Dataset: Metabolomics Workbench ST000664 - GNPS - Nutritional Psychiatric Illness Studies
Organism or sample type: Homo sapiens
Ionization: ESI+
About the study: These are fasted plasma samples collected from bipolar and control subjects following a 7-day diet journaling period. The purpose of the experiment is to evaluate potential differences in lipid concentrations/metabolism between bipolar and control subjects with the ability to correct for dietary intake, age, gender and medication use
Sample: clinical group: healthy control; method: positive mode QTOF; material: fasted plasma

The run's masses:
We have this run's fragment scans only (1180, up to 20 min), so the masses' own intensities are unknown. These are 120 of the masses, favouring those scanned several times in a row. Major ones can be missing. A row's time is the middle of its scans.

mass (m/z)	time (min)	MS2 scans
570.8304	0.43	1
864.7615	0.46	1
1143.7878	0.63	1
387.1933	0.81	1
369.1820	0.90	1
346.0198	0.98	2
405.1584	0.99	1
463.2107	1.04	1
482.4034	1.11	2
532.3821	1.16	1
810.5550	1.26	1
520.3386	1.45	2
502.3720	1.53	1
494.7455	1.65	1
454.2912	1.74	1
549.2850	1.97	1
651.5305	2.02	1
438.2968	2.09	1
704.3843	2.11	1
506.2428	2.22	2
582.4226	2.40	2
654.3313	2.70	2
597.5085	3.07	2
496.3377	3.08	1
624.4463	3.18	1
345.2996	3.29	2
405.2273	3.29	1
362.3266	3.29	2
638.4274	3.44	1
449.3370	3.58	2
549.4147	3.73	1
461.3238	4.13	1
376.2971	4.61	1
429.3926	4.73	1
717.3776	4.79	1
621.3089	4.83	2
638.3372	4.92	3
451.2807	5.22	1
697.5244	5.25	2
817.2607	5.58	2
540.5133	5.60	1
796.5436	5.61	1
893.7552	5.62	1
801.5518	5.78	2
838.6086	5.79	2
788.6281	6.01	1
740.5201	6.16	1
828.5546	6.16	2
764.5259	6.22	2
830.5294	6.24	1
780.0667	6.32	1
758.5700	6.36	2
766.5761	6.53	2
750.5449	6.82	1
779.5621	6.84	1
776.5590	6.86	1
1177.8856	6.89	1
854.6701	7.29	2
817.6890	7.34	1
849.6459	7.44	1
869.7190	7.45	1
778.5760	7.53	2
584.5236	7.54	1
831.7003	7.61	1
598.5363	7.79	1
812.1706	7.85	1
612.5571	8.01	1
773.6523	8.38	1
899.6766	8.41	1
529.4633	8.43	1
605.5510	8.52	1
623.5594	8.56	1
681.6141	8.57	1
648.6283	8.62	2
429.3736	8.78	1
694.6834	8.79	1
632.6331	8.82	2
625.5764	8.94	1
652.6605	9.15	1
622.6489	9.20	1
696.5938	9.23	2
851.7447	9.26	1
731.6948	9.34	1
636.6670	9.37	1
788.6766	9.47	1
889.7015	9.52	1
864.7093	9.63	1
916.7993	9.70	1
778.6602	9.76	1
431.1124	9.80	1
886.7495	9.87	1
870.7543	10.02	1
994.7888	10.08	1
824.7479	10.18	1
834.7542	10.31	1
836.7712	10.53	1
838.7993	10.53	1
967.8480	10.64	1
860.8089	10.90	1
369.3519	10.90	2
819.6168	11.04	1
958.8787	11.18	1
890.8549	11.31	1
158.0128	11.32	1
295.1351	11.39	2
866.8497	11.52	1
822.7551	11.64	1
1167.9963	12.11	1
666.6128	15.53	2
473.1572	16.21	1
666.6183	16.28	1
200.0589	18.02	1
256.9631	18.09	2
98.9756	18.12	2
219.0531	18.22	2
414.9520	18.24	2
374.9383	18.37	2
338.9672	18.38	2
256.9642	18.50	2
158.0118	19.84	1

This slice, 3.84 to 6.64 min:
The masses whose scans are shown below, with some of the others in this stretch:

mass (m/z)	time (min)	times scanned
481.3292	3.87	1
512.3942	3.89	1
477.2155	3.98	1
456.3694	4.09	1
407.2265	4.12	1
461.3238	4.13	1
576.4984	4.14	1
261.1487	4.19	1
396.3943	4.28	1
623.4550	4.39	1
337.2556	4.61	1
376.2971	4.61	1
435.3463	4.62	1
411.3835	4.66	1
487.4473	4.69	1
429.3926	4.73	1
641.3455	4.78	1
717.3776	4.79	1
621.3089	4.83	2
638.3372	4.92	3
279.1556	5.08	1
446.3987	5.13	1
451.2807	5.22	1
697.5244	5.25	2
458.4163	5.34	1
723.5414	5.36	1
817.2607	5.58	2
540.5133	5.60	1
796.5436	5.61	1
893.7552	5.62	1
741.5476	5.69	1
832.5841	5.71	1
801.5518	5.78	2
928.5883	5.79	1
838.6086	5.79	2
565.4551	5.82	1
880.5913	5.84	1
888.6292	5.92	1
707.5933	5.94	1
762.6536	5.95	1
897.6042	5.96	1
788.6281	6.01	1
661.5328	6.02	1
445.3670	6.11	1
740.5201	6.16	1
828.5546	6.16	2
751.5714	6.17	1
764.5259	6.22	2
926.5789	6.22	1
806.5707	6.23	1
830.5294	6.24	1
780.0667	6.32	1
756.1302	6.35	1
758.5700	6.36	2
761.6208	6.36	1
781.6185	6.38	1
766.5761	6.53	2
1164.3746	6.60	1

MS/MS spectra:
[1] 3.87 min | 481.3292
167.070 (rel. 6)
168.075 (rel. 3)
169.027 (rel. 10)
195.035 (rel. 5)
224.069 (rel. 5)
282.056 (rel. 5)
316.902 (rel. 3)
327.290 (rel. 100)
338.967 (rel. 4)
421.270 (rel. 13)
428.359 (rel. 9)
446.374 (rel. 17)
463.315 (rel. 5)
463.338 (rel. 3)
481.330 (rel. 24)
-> Tentative formulas, best first: C24H50O7P+, score 0.86. The first would be C24H49O7P as [M+H]+. If C24H50O7P+: peaks explained: 421.270 C21H42O6P+, 327.290 C20H39O3+, 169.027 C4H10O5P+, 167.070 C9H11O3+.

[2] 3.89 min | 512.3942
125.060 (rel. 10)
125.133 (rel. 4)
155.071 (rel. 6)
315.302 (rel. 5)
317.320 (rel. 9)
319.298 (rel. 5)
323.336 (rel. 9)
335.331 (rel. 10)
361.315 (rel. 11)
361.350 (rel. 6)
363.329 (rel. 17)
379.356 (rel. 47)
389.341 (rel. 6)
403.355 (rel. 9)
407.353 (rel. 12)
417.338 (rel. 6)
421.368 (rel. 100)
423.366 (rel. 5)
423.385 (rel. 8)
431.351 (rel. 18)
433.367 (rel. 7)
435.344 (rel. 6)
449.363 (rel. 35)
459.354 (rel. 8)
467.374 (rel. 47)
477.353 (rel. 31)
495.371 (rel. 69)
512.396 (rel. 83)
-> C29H54NO6+; most likely C29H50O6 as [M+NH4]+. No structure assigned.
Peak assignments: 125.060 C7H9O2+; 125.133 C9H17+; 155.071 C8H11O3+; 317.320 C23H41+; 319.298 C22H39O+; 335.331 C23H43O+; 363.329 C24H43O2+; 379.356 C25H47O2+; 389.341 C26H45O2+; 403.355 C27H47O2+; 407.353 C26H47O3+; 417.338 C27H45O3+; 421.368 C27H49O3+ (C2H5NO3 lost); 423.385 C27H51O3+ (C2H3NO3 lost); 431.351 C28H47O3+; 433.367 C28H49O3+ (CH5NO3 lost); 449.363 C28H49O4+ (CH5NO2 lost); 467.374 C28H51O5+ (CH3NO lost); 495.371 C29H51O6+ (NH3 lost); 512.396 C29H54NO6+ (precursor)

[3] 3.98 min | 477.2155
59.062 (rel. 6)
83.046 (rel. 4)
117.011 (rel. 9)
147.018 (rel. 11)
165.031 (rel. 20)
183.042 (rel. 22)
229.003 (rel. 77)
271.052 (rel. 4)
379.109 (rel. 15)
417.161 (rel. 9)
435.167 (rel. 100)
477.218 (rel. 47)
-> Ion formula probably C22H39O7P2+.

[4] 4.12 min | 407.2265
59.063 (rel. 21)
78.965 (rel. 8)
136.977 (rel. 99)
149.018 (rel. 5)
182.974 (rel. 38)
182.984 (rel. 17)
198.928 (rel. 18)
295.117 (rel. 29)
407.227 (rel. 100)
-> Ion formula probably C20H39O4S2+. A better scan would help confirm this.

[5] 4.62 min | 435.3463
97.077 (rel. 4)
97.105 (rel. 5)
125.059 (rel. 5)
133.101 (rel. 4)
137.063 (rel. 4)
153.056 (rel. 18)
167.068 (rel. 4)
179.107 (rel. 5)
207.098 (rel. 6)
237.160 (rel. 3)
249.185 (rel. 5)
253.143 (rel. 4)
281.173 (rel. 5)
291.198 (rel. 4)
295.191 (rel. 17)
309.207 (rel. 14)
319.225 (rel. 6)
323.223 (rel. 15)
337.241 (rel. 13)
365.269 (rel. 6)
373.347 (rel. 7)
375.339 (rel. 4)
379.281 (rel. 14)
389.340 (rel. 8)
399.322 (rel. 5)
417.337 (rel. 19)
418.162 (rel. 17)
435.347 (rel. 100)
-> The ion is C27H47O4+.
Peak assignments: 125.059 C7H9O2+; 133.101 C10H13+; 153.056 C8H9O3+; 179.107 C11H15O2+; 249.185 C16H25O2+; 253.143 C14H21O4+; 291.198 C18H27O3+; 295.191 C17H27O4+; 309.207 C18H29O4+; 319.225 C20H31O3+; 323.223 C19H31O4+; 365.269 C22H37O4+ (C5H10 lost); 373.347 C26H45O+ (CH2O3 lost); 389.340 C26H45O2+ (CH2O2 lost); 417.337 C27H45O3+ (H2O lost); 435.347 C27H47O4+ (precursor)

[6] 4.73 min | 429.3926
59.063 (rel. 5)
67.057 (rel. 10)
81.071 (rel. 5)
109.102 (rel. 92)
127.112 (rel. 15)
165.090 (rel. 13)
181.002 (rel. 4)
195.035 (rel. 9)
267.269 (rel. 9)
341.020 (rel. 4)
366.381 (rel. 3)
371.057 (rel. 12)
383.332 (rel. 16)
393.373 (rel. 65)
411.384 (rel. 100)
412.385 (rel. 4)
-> C26H53O4+; most likely C26H52O4 as [M+H]+. No structure assigned. Likely class: Fatty Acyls.
Peak assignments: 81.071 C6H9+; 109.102 C8H13+; 127.112 C8H15O+; 267.269 C18H35O+; 393.373 C26H49O2+ (2 H2O lost); 411.384 C26H51O3+ (H2O lost)

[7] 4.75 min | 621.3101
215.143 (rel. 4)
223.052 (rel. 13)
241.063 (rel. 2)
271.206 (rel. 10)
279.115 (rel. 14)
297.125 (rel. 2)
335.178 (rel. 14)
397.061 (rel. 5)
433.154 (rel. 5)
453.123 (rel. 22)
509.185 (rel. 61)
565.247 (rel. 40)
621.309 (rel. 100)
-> C33H51O7P2+; most likely C33H50O7P2 as [M+H]+. No structure assigned. Likely class: Benzene and substituted derivatives.
Peak assignments: 215.143 C15H19O+; 223.052 C11H12O3P+; 271.206 C19H27O+; 279.115 C15H20O3P+; 397.061 C17H19O7P2+; 433.154 C19H31O7P2+; 453.123 C21H27O7P2+; 509.185 C25H35O7P2+; 565.247 C29H43O7P2+ (C4H8 lost); 621.309 C33H51O7P2+ (precursor)

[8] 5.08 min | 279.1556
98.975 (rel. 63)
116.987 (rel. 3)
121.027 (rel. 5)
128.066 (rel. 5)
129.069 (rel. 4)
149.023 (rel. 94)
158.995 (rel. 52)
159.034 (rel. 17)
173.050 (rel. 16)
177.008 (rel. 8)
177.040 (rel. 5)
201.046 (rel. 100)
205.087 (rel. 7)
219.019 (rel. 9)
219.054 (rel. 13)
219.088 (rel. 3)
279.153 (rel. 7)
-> Likely calcium adduct ion: CaC10H27N2O4+.

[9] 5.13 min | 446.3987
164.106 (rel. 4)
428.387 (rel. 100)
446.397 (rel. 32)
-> Ion formula probably C29H52NO2+.
Structure candidates for C29H51NO2 [M+H]+, most likely first: Cc1c(C)c2c(c(C)c1NO)CCC(C)(CCCC(C)CCCC(C)CCCC(C)C)O2, p=0.10; Cc1c(N)c(C)c2c(c1CO)OC(C)(CCCC(C)CCCC(C)CCCC(C)C)CC2 (in silico), p=0.04; something else, p=0.86
Peak assignments: 428.387 C29H50NO+ (H2O lost); 446.397 C29H52NO2+ (precursor)

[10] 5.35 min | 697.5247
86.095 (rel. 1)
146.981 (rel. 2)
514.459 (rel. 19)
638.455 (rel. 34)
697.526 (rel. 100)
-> [M+Na]+ of SM 32:1;O2, C37H75N2O6P.
Peak assignments: 514.459 C32H61NNaO2+; 638.455 C34H66NNaO6P+ (C3H9N lost); 697.526 C37H75N2NaO6P+ (precursor)

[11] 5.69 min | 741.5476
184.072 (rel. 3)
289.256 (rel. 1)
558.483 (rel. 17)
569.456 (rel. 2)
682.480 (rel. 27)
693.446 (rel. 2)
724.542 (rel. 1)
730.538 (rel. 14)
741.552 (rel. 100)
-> C39H79N2NaO7P+; most likely C39H79N2O7P as [M+Na]+. No structure assigned.
Peak assignments: 682.480 C36H70NNaO7P+ (C3H9N lost); 741.552 C39H79N2NaO7P+ (precursor)

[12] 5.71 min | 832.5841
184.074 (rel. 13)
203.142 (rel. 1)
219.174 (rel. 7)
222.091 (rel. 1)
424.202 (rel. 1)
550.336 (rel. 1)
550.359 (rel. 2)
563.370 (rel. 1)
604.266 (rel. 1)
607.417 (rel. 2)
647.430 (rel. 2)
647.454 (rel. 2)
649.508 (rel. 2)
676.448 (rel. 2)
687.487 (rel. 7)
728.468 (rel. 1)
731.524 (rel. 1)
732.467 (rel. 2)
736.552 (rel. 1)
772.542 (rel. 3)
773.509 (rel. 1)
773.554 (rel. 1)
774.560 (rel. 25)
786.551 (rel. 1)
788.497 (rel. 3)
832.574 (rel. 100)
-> Ion formula probably C48H83NO8P+.
Peak assignments: 184.074 C5H15NO4P+; 219.174 C15H23O+; 424.202 C25H31NO3P+; 563.370 C29H56O8P+; 607.417 C35H60O6P+; 772.542 C46H77O7P+•; 773.554 C46H78O7P+ (C2H5NO lost); 774.560 C46H79O7P+•

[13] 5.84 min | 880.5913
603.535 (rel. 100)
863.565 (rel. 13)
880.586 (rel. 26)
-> C45H87NO13P+; most likely C45H83O13P as [M+NH4]+. No structure assigned.
Peak assignments: 603.535 C39H71O4+; 863.565 C45H84O13P+ (NH3 lost); 880.586 C45H87NO13P+ (precursor)

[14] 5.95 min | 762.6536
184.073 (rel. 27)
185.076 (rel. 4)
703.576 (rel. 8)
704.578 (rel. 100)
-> Ion formula probably C43H90N2O6P+. The selected precursor is its M+1 isotope peak.

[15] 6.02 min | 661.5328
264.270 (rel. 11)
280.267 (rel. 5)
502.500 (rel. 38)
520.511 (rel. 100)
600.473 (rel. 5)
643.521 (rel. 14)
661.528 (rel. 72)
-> [M+H]+ of PE-Cer 34:1;O2, C36H73N2O6P.
Peak assignments: 264.270 C18H34N+; 502.500 C34H64NO+; 520.511 C34H66NO2+; 600.473 C34H67NO5P+ (C2H7NO lost); 643.521 C36H72N2O5P+ (H2O lost); 661.528 C36H74N2O6P+ (precursor)

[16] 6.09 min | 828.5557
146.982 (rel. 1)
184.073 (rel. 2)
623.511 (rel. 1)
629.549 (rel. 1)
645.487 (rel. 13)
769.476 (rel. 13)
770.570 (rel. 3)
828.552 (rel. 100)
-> C46H80NNaO8P+; most likely C46H80NO8P as [M+Na]+. No structure assigned.
Peak assignments: 146.982 C2H5NaO4P+; 769.476 C43H71NaO8P+ (C3H9N lost); 828.552 C46H80NNaO8P+ (precursor)

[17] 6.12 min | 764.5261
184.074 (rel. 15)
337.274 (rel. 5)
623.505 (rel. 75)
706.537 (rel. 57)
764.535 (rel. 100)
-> Precursor ion composition C43H75NO8P+; no structure assigned.
Peak assignments: 184.074 C5H15NO4P+; 337.274 C21H37O3+; 623.505 C41H67O4+

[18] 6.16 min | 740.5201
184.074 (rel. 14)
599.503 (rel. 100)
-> Ion formula probably C41H75NO8P+.
Peak assignments: 184.074 C5H15NO4P+; 599.503 C39H67O4+

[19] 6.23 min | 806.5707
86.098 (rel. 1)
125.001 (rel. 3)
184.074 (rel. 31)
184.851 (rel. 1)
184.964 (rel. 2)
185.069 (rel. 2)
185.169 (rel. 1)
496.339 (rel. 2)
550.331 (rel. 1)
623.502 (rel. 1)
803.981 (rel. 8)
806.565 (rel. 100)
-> Appears at about the same time as scan 16, and together they fit one molecule, C46H80NO8P, as [M+Na]+ there and [M+H]+ here. [M+H]+ of PC 38:6, C46H80NO8P (rule-based lipid annotation).
Peak assignments: 125.001 C2H6O4P+; 184.074 C5H15NO4P+; 496.339 C24H51NO7P+; 806.565 C46H81NO8P+ (precursor)

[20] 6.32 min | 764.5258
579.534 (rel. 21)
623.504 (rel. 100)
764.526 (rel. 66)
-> The ion is C43H75NO8P+. Likely class: Glycerophospholipids.
Peak assignments: 579.534 C37H71O4+; 623.504 C41H67O4+; 764.526 C43H75NO8P+ (precursor)

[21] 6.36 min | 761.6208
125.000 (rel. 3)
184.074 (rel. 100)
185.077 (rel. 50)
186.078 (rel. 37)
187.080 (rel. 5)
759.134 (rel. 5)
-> Probably PC O-35:1, C43H86NO7P, as [M+H]+. The selected precursor is its M+1 isotope peak.

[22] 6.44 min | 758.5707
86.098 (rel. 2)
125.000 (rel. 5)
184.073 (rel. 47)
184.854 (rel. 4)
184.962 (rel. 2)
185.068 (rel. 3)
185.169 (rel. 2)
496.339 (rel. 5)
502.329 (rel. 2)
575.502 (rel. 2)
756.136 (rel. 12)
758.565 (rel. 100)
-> Lipid: PC 34:2 (C42H80NO8P, [M+H]+).
Peak assignments: 86.098 C5H12N+; 125.000 C2H6O4P+; 184.073 C5H15NO4P+; 496.339 C24H51NO7P+; 502.329 C26H49NO6P+; 575.502 C37H67O4+; 758.565 C42H81NO8P+ (precursor)

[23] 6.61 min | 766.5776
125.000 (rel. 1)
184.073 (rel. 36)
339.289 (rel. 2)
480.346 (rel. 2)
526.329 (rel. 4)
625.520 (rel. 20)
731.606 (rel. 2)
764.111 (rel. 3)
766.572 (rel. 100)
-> Level 3: PC O-36:5 | C44H80NO7P | [M+H]+.
Peak assignments: 125.000 C2H6O4P+; 184.073 C5H15NO4P+; 339.289 C21H39O3+; 480.346 C24H51NO6P+; 526.329 C28H49NO6P+; 766.572 C44H81NO7P+ (precursor)

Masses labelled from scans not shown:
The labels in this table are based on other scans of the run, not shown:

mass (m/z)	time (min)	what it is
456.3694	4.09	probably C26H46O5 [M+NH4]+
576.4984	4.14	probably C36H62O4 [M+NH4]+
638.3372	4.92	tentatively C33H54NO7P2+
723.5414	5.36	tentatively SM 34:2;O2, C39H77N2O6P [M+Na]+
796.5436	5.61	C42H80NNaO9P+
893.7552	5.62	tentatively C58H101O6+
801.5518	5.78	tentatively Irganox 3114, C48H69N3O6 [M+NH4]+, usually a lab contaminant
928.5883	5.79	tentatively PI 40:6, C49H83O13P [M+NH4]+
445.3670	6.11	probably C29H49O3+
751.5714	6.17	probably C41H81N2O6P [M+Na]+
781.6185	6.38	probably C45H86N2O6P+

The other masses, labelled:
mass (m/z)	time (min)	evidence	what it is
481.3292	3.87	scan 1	unknown
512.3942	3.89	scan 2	probably C29H50O6 [M+NH4]+
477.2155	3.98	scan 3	tentatively C22H39O7P2+
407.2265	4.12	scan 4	tentatively C20H39O4S2+
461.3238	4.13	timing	probably [M+Na]+ of the molecule that gives 456.3694 (C26H46O5)
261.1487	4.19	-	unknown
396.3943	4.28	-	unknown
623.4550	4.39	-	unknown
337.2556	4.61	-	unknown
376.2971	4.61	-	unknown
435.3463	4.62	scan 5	C27H47O4+
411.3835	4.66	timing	probably [M+H-H2O]+ of the molecule that gives 429.3926 (C26H52O4)
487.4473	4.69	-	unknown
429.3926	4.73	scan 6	probably C26H52O4 [M+H]+
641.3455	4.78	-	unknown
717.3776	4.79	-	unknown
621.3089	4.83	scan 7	probably C33H50O7P2 [M+H]+
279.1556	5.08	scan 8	probably a calcium adduct ion
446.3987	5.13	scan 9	tentatively C29H52NO2+
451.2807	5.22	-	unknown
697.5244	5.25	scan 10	SM 32:1;O2, C37H75N2O6P [M+Na]+
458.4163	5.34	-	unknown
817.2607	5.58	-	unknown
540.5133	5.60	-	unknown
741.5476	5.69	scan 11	probably C39H79N2O7P [M+Na]+
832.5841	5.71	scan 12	tentatively C48H83NO8P+
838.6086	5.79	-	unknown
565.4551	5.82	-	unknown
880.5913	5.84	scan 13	probably C45H83O13P [M+NH4]+
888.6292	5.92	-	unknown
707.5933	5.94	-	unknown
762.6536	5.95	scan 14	perhaps an isotope peak of C43H90N2O6P+
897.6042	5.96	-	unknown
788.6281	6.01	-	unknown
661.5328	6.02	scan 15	PE-Cer 34:1;O2, C36H73N2O6P [M+H]+
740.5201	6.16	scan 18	tentatively C41H75NO8P+
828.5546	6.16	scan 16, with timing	probably [M+Na]+ of the molecule that gives 806.5707 (PC 38:6)
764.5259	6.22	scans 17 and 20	C43H75NO8P+
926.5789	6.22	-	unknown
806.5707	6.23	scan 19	PC 38:6, C46H80NO8P [M+H]+
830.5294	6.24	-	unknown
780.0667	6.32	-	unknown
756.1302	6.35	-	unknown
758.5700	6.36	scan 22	PC 34:2, C42H80NO8P [M+H]+
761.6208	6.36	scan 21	perhaps an isotope peak of C43H87NO7P+
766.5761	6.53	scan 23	PC O-36:5, C44H80NO7P [M+H]+
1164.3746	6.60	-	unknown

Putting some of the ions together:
- At 4.09 min, 2 masses probably come from one molecule, C26H46O5: 456.3694 [M+NH4]+ and 461.3238 [M+Na]+.
- At 4.73 min, 2 masses probably come from one molecule, C26H52O4: 429.3926 [M+H]+ and 411.3835 [M+H-H2O]+.
- At 6.23 min, 2 masses probably come from one molecule, PC 38:6 (C46H80NO8P): 806.5707 [M+H]+ and 828.5546 [M+Na]+.